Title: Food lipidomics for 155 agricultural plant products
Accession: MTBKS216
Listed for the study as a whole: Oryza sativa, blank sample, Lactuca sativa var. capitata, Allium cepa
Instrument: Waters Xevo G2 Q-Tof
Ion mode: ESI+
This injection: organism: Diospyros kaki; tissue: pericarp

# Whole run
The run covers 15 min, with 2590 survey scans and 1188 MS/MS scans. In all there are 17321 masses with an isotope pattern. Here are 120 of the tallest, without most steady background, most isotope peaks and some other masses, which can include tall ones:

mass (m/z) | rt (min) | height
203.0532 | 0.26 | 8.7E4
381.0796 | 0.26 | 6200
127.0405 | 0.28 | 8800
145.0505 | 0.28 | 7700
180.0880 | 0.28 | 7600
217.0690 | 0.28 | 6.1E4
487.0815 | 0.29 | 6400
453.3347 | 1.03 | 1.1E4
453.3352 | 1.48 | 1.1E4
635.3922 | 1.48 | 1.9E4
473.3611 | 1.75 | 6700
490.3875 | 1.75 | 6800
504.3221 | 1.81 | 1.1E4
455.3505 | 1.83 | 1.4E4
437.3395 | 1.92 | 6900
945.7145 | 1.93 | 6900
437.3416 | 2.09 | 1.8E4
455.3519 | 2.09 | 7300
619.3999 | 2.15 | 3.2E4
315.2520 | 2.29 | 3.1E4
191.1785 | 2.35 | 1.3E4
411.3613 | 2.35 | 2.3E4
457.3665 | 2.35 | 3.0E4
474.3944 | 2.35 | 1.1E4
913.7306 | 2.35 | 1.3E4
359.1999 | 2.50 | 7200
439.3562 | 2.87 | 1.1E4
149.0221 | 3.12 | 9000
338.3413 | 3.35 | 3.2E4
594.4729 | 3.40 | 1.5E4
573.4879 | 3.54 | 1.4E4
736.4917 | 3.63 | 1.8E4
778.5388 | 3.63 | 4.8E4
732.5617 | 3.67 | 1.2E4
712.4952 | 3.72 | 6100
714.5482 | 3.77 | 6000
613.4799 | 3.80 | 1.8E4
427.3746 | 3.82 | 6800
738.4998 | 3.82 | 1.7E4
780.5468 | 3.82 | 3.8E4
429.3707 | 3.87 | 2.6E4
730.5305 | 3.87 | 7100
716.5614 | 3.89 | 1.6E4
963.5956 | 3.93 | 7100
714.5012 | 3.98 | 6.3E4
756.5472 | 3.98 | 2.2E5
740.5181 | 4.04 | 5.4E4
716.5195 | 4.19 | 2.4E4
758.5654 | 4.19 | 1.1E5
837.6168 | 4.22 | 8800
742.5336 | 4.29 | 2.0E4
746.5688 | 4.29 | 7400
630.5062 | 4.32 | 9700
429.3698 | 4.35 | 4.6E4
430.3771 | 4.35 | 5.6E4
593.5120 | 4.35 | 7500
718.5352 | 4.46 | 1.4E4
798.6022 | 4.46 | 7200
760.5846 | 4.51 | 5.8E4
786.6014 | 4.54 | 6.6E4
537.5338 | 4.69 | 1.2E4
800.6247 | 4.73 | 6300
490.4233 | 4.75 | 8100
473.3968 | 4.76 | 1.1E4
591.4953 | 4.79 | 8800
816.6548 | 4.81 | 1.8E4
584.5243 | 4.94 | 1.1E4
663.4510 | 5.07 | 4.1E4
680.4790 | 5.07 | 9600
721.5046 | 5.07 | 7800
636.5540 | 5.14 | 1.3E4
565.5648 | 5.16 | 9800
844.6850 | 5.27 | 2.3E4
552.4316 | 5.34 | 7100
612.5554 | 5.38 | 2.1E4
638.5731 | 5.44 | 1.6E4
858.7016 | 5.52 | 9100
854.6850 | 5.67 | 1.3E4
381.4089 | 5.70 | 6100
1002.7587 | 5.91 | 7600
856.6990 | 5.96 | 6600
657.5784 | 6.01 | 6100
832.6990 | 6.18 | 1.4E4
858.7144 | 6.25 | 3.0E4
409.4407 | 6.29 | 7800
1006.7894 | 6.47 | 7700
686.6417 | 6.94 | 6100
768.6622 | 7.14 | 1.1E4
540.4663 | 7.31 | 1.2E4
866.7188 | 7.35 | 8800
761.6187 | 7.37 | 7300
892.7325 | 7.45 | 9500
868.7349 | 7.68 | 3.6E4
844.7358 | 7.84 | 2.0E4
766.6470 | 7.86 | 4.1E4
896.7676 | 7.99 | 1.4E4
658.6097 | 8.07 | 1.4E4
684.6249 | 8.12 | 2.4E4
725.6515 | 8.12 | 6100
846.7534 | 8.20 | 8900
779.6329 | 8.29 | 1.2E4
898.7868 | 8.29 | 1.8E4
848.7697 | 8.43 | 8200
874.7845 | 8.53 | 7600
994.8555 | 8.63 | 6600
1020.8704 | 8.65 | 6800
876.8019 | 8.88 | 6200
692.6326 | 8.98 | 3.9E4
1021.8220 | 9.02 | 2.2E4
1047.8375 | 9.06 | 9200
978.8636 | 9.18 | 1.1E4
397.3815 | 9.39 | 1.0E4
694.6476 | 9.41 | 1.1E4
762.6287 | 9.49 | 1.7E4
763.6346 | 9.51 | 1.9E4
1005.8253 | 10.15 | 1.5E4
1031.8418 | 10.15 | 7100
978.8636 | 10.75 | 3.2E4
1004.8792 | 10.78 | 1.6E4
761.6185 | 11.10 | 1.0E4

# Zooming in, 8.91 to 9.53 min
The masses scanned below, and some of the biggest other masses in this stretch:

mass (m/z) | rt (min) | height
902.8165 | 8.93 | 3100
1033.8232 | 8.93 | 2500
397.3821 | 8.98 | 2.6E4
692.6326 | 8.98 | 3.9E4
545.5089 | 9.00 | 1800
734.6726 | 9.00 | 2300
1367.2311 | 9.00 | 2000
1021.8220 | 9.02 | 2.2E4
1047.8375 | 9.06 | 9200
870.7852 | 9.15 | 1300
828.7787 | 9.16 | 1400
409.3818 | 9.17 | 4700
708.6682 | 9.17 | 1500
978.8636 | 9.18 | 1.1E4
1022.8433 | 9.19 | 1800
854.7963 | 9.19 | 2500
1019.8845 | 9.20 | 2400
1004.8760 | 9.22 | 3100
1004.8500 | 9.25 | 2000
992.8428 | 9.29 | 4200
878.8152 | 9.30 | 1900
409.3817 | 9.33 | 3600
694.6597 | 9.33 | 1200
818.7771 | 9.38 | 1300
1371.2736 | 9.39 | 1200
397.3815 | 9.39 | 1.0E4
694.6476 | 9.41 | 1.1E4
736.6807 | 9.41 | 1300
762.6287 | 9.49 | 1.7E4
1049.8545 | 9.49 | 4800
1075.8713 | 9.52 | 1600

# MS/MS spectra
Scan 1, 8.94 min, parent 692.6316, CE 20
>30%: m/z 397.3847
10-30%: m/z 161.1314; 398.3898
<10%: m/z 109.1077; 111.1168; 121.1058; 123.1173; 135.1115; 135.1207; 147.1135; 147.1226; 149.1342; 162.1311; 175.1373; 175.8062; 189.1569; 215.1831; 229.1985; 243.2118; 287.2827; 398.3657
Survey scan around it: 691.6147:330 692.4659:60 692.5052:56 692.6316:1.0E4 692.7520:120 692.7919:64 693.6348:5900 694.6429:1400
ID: Ion C47H82NO2+, likely [M+NH4]+ of C47H78O2; structure open.
Peak formulas, by exact mass:
- 149.1342 C11H17+
- 161.1314 C12H17+
- 243.2118 C18H27+
- 397.3847 C29H49+
Ranked candidates for C47H78O2 [M+NH4]+:
- SE 29:1/18:3, CCC=CCC=CCC=CCCCCCCCC(=O)OC1CCC2(C)C(=CCC3C2CCC2(C)C(C(C)CCC(CC)C(C)C)CCC32)C1 (0.22)
- CCCCCC=CCC=CCC=CCCCCC(=O)OC1CCC2(C)C(=CCC3C2CCC2(C)C(C(C)CCC(CC)C(C)C)CCC32)C1 (0.13)
- CCC=CCC=CCC=CCCCCCCCCC(=O)OC1CCC2(C)C(=CCC3C2CCC2(C)C(C(C)CCC(C)C(C)C)CCC32)C1 (0.07)
- not listed (0.58)

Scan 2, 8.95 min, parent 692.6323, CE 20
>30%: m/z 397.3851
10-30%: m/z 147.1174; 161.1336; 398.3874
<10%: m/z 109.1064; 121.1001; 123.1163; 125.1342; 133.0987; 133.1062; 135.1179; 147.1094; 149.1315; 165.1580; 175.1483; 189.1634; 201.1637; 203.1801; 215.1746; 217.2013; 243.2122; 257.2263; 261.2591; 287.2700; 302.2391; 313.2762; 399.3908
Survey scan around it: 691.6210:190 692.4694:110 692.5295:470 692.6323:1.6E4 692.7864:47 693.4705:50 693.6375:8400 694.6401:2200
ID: Ion C47H82NO2+, likely [M+NH4]+ of C47H78O2; structure open. Class: Steroids and steroid derivatives. This scan alone may not settle the call.
Peak formulas, by exact mass:
- 135.1179 C10H15+
- 147.1174 C11H15+
- 149.1315 C11H17+
- 161.1336 C12H17+
- 175.1483 C13H19+
- 201.1637 C15H21+
- 203.1801 C15H23+
- 243.2122 C18H27+
- 257.2263 C19H29+
- 261.2591 C19H33+
- 397.3851 C29H49+
Ranked candidates for C47H78O2 [M+NH4]+:
- SE 29:1/18:3, CCC=CCC=CCC=CCCCCCCCC(=O)OC1CCC2(C)C(=CCC3C2CCC2(C)C(C(C)CCC(CC)C(C)C)CCC32)C1 (0.19)
- CCCCCC=CCC=CCC=CCCCCC(=O)OC1CCC2(C)C(=CCC3C2CCC2(C)C(C(C)CCC(CC)C(C)C)CCC32)C1 (0.12)
- CCC=CCC=CCC=CCCCCCCCCC(=O)OC1CCC2(C)C(=CCC3C2CCC2(C)C(C(C)CCC(C)C(C)C)CCC32)C1 (0.07)
- not listed (0.62)

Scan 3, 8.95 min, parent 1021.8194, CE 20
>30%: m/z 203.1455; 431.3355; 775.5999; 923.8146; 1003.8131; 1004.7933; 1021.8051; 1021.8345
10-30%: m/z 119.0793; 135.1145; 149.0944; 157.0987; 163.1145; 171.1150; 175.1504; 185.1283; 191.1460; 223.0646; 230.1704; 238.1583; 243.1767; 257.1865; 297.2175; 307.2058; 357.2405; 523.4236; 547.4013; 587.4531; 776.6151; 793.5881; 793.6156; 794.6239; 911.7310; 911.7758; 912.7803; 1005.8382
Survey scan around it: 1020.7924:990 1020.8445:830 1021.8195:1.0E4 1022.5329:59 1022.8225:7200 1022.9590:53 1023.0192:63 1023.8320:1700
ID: Mass differences fit NH3 to 1004.7933, H2O to 1003.8131.

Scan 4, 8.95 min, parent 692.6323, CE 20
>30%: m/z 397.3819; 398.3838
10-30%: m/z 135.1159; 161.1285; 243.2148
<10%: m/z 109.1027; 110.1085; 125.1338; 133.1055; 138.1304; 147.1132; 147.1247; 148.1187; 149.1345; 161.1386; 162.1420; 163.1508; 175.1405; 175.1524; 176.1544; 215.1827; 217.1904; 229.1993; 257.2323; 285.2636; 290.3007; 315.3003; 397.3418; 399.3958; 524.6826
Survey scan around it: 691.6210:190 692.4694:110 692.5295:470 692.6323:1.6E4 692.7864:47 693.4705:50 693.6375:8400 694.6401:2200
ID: SE 29:1/18:3, CCC=CCC=CCC=CCCCCCCCC(=O)OC1CCC2(C)C(=CCC3C2CCC2(C)C(C(C)CCC(CC)C(C)C)CCC32)C1 or a close isomer (C47H78O2, [M+NH4]+). Class: Steroids and steroid derivatives. This scan alone may not settle the call.
Peak formulas, by exact mass:
- 109.1027 C8H13+
- 135.1159 C10H15+
- 397.3819 C29H49+
- 399.3958 C29H51+
Ranked candidates for C47H78O2 [M+NH4]+:
- SE 29:1/18:3, CCC=CCC=CCC=CCCCCCCCC(=O)OC1CCC2(C)C(=CCC3C2CCC2(C)C(C(C)CCC(CC)C(C)C)CCC32)C1 (0.26)
- CCCCCC=CCC=CCC=CCCCCC(=O)OC1CCC2(C)C(=CCC3C2CCC2(C)C(C(C)CCC(CC)C(C)C)CCC32)C1 (0.09)
- CCC=CCC=CCC=CCCCCCCCCC(=O)OC1CCC2(C)C(=CCC3C2CCC2(C)C(C(C)CCC(C)C(C)C)CCC32)C1 (0.04)
- not listed (0.61)

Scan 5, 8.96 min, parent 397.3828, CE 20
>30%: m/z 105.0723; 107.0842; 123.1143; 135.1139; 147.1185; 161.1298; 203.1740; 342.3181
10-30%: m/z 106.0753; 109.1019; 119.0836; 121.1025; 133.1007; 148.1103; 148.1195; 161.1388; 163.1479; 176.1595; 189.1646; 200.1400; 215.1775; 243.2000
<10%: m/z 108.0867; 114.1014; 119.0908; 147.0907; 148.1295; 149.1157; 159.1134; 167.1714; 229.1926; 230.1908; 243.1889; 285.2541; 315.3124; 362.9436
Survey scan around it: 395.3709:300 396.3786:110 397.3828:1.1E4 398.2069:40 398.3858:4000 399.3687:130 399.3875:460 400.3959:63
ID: Elutes with scan 4, whose fragments include this mass, so it may be a piece formed before the scan. From this scan alone: Tentative composition C29H49+. Possibly formed in the source. Some main peaks are unassigned, so the spectrum may be mixed.

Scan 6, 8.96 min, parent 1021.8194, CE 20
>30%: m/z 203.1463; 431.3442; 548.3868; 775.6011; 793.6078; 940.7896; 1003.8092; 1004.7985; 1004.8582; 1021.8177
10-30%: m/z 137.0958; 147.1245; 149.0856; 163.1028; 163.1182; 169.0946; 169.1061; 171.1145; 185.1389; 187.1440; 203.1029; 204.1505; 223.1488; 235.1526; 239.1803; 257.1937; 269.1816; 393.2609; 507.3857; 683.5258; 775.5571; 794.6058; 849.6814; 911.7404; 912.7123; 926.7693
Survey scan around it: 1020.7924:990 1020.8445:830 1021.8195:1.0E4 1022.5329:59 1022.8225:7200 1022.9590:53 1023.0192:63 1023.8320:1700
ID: Mass differences fit NH3 to 1004.7985, H2O to 1003.8092. Small ions: 147.1245 C5H15N4O+.

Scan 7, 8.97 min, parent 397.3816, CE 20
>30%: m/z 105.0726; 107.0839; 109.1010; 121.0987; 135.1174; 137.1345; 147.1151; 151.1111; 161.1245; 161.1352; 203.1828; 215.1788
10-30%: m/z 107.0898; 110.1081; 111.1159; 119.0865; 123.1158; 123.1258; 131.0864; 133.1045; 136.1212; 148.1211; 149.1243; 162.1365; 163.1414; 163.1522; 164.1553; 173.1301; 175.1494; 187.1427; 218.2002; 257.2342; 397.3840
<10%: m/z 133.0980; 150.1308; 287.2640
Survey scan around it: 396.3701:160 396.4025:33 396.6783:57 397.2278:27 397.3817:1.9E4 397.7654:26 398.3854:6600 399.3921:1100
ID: Appears at about the same time as scan 4, which has this ion among its fragments, so it may be a piece formed before the scan. Going by this scan only: Composition C29H49+; not identified further. Possibly formed in the source. Some main peaks are unassigned, so the spectrum may be mixed.

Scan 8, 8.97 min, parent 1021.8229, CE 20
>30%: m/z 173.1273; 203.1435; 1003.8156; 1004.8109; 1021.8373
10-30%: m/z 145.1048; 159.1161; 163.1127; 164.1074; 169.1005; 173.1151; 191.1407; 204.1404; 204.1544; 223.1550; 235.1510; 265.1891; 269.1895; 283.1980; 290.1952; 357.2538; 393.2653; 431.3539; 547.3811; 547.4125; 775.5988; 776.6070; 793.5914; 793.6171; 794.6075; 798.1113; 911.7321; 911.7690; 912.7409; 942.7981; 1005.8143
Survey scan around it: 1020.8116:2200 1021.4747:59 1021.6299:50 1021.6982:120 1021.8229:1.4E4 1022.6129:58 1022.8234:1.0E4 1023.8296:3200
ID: Tentative composition C68H109O6+.
Peak formulas, by exact mass:
- 159.1161 C12H15+
- 163.1127 C11H15O+
- 169.1005 C13H13+
- 203.1435 C14H19O+
- 223.1550 C10H23O5+
- 269.1895 C19H25O+
- 357.2538 C27H33+
- 393.2653 C23H37O5+
- 431.3539 C28H47O3+
- 775.5988 C54H79O3+
- 793.6171 C54H81O4+
- 911.7690 C65H99O2+
- 1003.8156 C68H107O5+
Ranked candidates for C68H108O6 [M+H]+:
- CCCCCCCCCCCCCC(=O)OC1CC(C)(C)C2(C=CC(C)=CC=CC(C)=CC=CC=C(C)C=CC=C(C)C=CC34OC3(C)CC(OC(=O)CCCCCCCCCCCCC)CC4(C)C)OC2(C)C1 (0.31)
- CCCCCCCCCCCCCC(=O)OC1CC(C)(C)C2=CC(C(C)=CC=CC(C)=CC=CC=C(C)C=CC=C(C)C=CC34OC3(C)CC(OC(=O)CCCCCCCCCCCCC)CC4(C)C)OC2(C)C1 (0.04)
- CCCCCCCCCCCCCCCC(=O)OC1CC(C)(C)C2=CC(C(C)=CC=CC(C)=CC=CC=C(C)C=CC=C(C)C3C=C4C(C)(C)CC(OC(=O)CCCCCCCCCCC)CC4(C)O3)OC2(C)C1 (0.03)
- not listed (0.62)

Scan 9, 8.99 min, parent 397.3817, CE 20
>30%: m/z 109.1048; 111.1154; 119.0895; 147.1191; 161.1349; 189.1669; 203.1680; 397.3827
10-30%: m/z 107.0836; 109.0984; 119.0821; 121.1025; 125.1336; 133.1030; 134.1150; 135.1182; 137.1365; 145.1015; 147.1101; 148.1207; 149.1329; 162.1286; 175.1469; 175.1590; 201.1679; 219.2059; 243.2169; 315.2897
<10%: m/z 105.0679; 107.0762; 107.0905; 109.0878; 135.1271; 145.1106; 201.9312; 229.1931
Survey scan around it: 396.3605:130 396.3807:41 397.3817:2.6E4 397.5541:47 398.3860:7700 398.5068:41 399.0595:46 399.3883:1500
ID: Elutes with scan 4, whose fragments include this mass, so it may be a piece broken off in the ion source. From this scan alone: Tentative composition C29H49+. This scan alone may not settle the call. Some main peaks are unassigned, so the spectrum may be mixed.

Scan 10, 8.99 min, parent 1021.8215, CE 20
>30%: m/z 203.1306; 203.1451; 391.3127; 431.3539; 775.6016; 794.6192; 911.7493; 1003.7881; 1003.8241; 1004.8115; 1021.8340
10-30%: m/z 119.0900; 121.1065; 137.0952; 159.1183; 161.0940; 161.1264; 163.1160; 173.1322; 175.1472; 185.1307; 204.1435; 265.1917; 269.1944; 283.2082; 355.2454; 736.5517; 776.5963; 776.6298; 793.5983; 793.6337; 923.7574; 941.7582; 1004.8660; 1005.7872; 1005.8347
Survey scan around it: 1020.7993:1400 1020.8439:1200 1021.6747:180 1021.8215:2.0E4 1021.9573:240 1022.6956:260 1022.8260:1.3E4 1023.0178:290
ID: Tentative composition C68H109O6+.
Peak formulas, by exact mass:
- 137.0952 C9H13O+
- 159.1183 C12H15+
- 173.1322 C13H17+
- 175.1472 C13H19+
- 185.1307 C14H17+
- 203.1451 C14H19O+
- 283.2082 C20H27O+
- 431.3539 C28H47O3+
- 775.6016 C54H79O3+
- 793.6337 C51H85O6+
- 911.7493 C61H99O5+
- 941.7582 C62H101O6+
- 1005.7872 C67H105O6+
- 1021.8340 C68H109O6+ (precursor)
Ranked candidates for C68H108O6 [M+H]+:
- CCCCCCCCCCCCCC(=O)OC1CC(C)(C)C2(C=CC(C)=CC=CC(C)=CC=CC=C(C)C=CC=C(C)C=CC34OC3(C)CC(OC(=O)CCCCCCCCCCCCC)CC4(C)C)OC2(C)C1 (0.21)
- CCCCCCCCCCCCCCCC(=O)OC1CC(C)(C)C2=CC(C(C)=CC=CC(C)=CC=CC=C(C)C=CC=C(C)C3C=C4C(C)(C)CC(OC(=O)CCCCCCCCCCC)CC4(C)O3)OC2(C)C1 (0.04)
- not listed (0.75)

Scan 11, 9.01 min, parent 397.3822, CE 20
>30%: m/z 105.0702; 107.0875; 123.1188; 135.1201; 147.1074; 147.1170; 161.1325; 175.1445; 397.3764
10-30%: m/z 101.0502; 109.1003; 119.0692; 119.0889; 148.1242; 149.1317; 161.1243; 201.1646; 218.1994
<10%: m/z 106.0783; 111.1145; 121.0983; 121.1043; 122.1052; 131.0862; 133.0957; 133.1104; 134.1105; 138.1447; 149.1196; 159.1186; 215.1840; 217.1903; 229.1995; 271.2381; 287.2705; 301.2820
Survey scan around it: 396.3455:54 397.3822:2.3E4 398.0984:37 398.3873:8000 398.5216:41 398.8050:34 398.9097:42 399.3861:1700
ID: Elutes with scan 4, which has this ion among its fragments, so it may be a piece formed before the scan. From this scan alone: Tentative composition C29H49+. Possibly formed in the source.
Peak formulas, by exact mass:
- 105.0702 C8H9+
- 109.1003 C8H13+
- 131.0862 C10H11+
- 147.1170 C11H15+
- 149.1317 C11H17+
- 159.1186 C12H15+
- 161.1325 C12H17+
- 201.1646 C15H21+
- 287.2705 C21H35+

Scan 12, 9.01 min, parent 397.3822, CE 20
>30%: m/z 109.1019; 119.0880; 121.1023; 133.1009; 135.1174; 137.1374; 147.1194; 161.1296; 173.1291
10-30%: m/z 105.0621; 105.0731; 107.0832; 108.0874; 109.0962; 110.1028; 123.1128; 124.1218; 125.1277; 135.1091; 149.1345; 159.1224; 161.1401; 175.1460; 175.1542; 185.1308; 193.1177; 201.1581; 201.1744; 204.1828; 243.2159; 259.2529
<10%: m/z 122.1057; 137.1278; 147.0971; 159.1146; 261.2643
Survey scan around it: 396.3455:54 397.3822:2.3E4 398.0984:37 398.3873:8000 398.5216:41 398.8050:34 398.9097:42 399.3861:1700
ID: Appears at about the same time as scan 4, which has this ion among its fragments, so it may be a piece broken off in the ion source. Going by this scan only: Tentative composition C29H49+. Possibly formed in the source. Some main peaks are unassigned, so the spectrum may be mixed.

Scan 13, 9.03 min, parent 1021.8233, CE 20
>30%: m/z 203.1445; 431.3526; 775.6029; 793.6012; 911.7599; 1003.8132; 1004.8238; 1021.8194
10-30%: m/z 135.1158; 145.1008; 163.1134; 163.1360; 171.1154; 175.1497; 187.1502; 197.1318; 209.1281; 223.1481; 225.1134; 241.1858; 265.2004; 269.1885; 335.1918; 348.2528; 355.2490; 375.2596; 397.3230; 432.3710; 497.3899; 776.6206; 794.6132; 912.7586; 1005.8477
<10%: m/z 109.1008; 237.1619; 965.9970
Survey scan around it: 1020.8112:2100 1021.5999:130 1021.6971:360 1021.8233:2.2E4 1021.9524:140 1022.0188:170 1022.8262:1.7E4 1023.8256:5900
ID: Tentative composition C68H109O6+.
Peak formulas, by exact mass:
- 109.1008 C8H13+
- 135.1158 C10H15+
- 145.1008 C11H13+
- 163.1134 C11H15O+
- 171.1154 C13H15+
- 175.1497 C13H19+
- 187.1502 C14H19+
- 197.1318 C15H17+
- 203.1445 C14H19O+
- 223.1481 C17H19+
- 225.1134 C12H17O4+
- 237.1619 C18H21+
- 265.2004 C13H29O5+
- 269.1885 C19H25O+
- 355.2490 C20H35O5+
- 431.3526 C28H47O3+
- 775.6029 C54H79O3+
- 911.7599 C65H99O2+
- 1003.8132 C68H107O5+
- 1021.8194 C68H109O6+ (precursor)
Ranked candidates for C68H108O6 [M+H]+:
- CCCCCCCCCCCCCC(=O)OC1CC(C)(C)C2(C=CC(C)=CC=CC(C)=CC=CC=C(C)C=CC=C(C)C=CC34OC3(C)CC(OC(=O)CCCCCCCCCCCCC)CC4(C)C)OC2(C)C1 (0.14)
- not listed (0.86)

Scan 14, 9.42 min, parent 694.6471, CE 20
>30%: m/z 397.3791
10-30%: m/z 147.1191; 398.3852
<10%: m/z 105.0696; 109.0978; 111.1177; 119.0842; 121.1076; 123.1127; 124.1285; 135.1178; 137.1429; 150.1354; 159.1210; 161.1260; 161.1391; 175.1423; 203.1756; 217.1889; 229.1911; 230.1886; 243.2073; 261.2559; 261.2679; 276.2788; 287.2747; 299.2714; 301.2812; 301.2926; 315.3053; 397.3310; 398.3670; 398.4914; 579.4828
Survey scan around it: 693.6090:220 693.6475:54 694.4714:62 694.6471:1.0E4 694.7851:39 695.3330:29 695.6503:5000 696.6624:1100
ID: Likely SE 29:1/18:2, CCCCCC=CCC=CCCCCCCCC(=O)OC1CCC2(C)C(=CCC3C2CCC2(C)C(C(C)CCC(CC)C(C)C)CCC32)C1 or a close isomer (C47H80O2, [M+NH4]+).
Peak formulas, by exact mass:
- 135.1178 C10H15+
- 230.1886 C16H24N+
- 287.2747 C21H35+
- 397.3791 C29H49+
Ranked candidates for C47H80O2 [M+NH4]+:
- SE 29:1/18:2, CCCCCC=CCC=CCCCCCCCC(=O)OC1CCC2(C)C(=CCC3C2CCC2(C)C(C(C)CCC(CC)C(C)C)CCC32)C1 (0.20)
- CCCCCCCCCC=CCCCCCCCC(=O)OC1CCC2(C)C(=CCC3C2CCC2(C)C(C(C)C=CC(C)C(C)C)CCC32)C1 (0.13)
- CC=C(CCC(C)C1CCC2C3CC=C4CC(OC(=O)CCCCCCCC=CCCCCCCCC)CCC4(C)C3CCC12C)C(C)C (0.11)
- CCCCCCC=CC=CCCCCCCCC(=O)OC1CCC2(C)C(=CCC3C2CCC2(C)C(C(C)CCC(CC)C(C)C)CCC32)C1 (0.11)
- CCCCCC1CC1CC1CC1CCCCCCCC(=O)OC1CCC2(C)C(=CCC3C2CCC2(C)C(C(C)CCCC(C)C)CCC32)C1 (0.04)
- not listed (0.41)

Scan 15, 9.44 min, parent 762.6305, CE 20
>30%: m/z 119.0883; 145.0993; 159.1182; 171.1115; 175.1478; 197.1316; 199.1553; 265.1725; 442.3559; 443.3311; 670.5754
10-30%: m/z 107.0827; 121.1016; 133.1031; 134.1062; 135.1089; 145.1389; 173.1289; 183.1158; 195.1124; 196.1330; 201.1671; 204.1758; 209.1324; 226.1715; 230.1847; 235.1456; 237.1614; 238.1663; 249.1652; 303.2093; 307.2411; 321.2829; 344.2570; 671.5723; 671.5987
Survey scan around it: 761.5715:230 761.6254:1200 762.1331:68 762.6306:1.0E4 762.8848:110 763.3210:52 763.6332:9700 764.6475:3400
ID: Mass differences fit C3H9NO2 to 671.5723.

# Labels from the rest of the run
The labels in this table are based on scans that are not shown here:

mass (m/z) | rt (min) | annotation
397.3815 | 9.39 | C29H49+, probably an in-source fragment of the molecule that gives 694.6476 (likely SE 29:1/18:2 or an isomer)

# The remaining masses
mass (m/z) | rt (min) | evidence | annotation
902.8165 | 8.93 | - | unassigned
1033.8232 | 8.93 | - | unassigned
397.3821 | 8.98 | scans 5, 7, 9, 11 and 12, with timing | C29H49+, probably an in-source fragment of the molecule that gives 692.6326 (likely SE 29:1/18:3 or an isomer)
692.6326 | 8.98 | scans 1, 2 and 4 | likely SE 29:1/18:3 or an isomer, C47H78O2 [M+NH4]+
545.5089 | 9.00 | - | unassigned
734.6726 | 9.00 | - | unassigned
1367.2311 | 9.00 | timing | probably [2M+NH4]+ of the molecule that gives 692.6326 (likely SE 29:1/18:3 or an isomer)
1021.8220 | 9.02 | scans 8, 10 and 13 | tentatively C68H109O6+
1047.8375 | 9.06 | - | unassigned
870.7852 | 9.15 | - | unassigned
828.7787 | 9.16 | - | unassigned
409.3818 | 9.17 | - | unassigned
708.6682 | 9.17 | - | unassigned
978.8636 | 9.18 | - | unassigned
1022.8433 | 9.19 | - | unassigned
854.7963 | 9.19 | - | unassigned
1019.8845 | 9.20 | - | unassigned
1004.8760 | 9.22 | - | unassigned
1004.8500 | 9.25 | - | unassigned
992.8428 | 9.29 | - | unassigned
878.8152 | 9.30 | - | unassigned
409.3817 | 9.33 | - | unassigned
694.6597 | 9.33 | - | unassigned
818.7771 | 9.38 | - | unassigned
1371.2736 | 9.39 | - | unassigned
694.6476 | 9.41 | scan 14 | likely SE 29:1/18:2 or an isomer, C47H80O2 [M+NH4]+
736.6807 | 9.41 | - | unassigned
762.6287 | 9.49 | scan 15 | unassigned
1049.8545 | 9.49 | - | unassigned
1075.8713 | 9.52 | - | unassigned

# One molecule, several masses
- At 8.98 min, 3 masses probably come from one molecule, likely SE 29:1/18:3 or an isomer (C47H78O2): 692.6326 [M+NH4]+, 1367.2311 [2M+NH4]+ and 397.3821 fragment.
- At 9.41 min, 2 masses probably come from one molecule, likely SE 29:1/18:2 or an isomer (C47H80O2): 694.6476 [M+NH4]+ and 397.3815 fragment.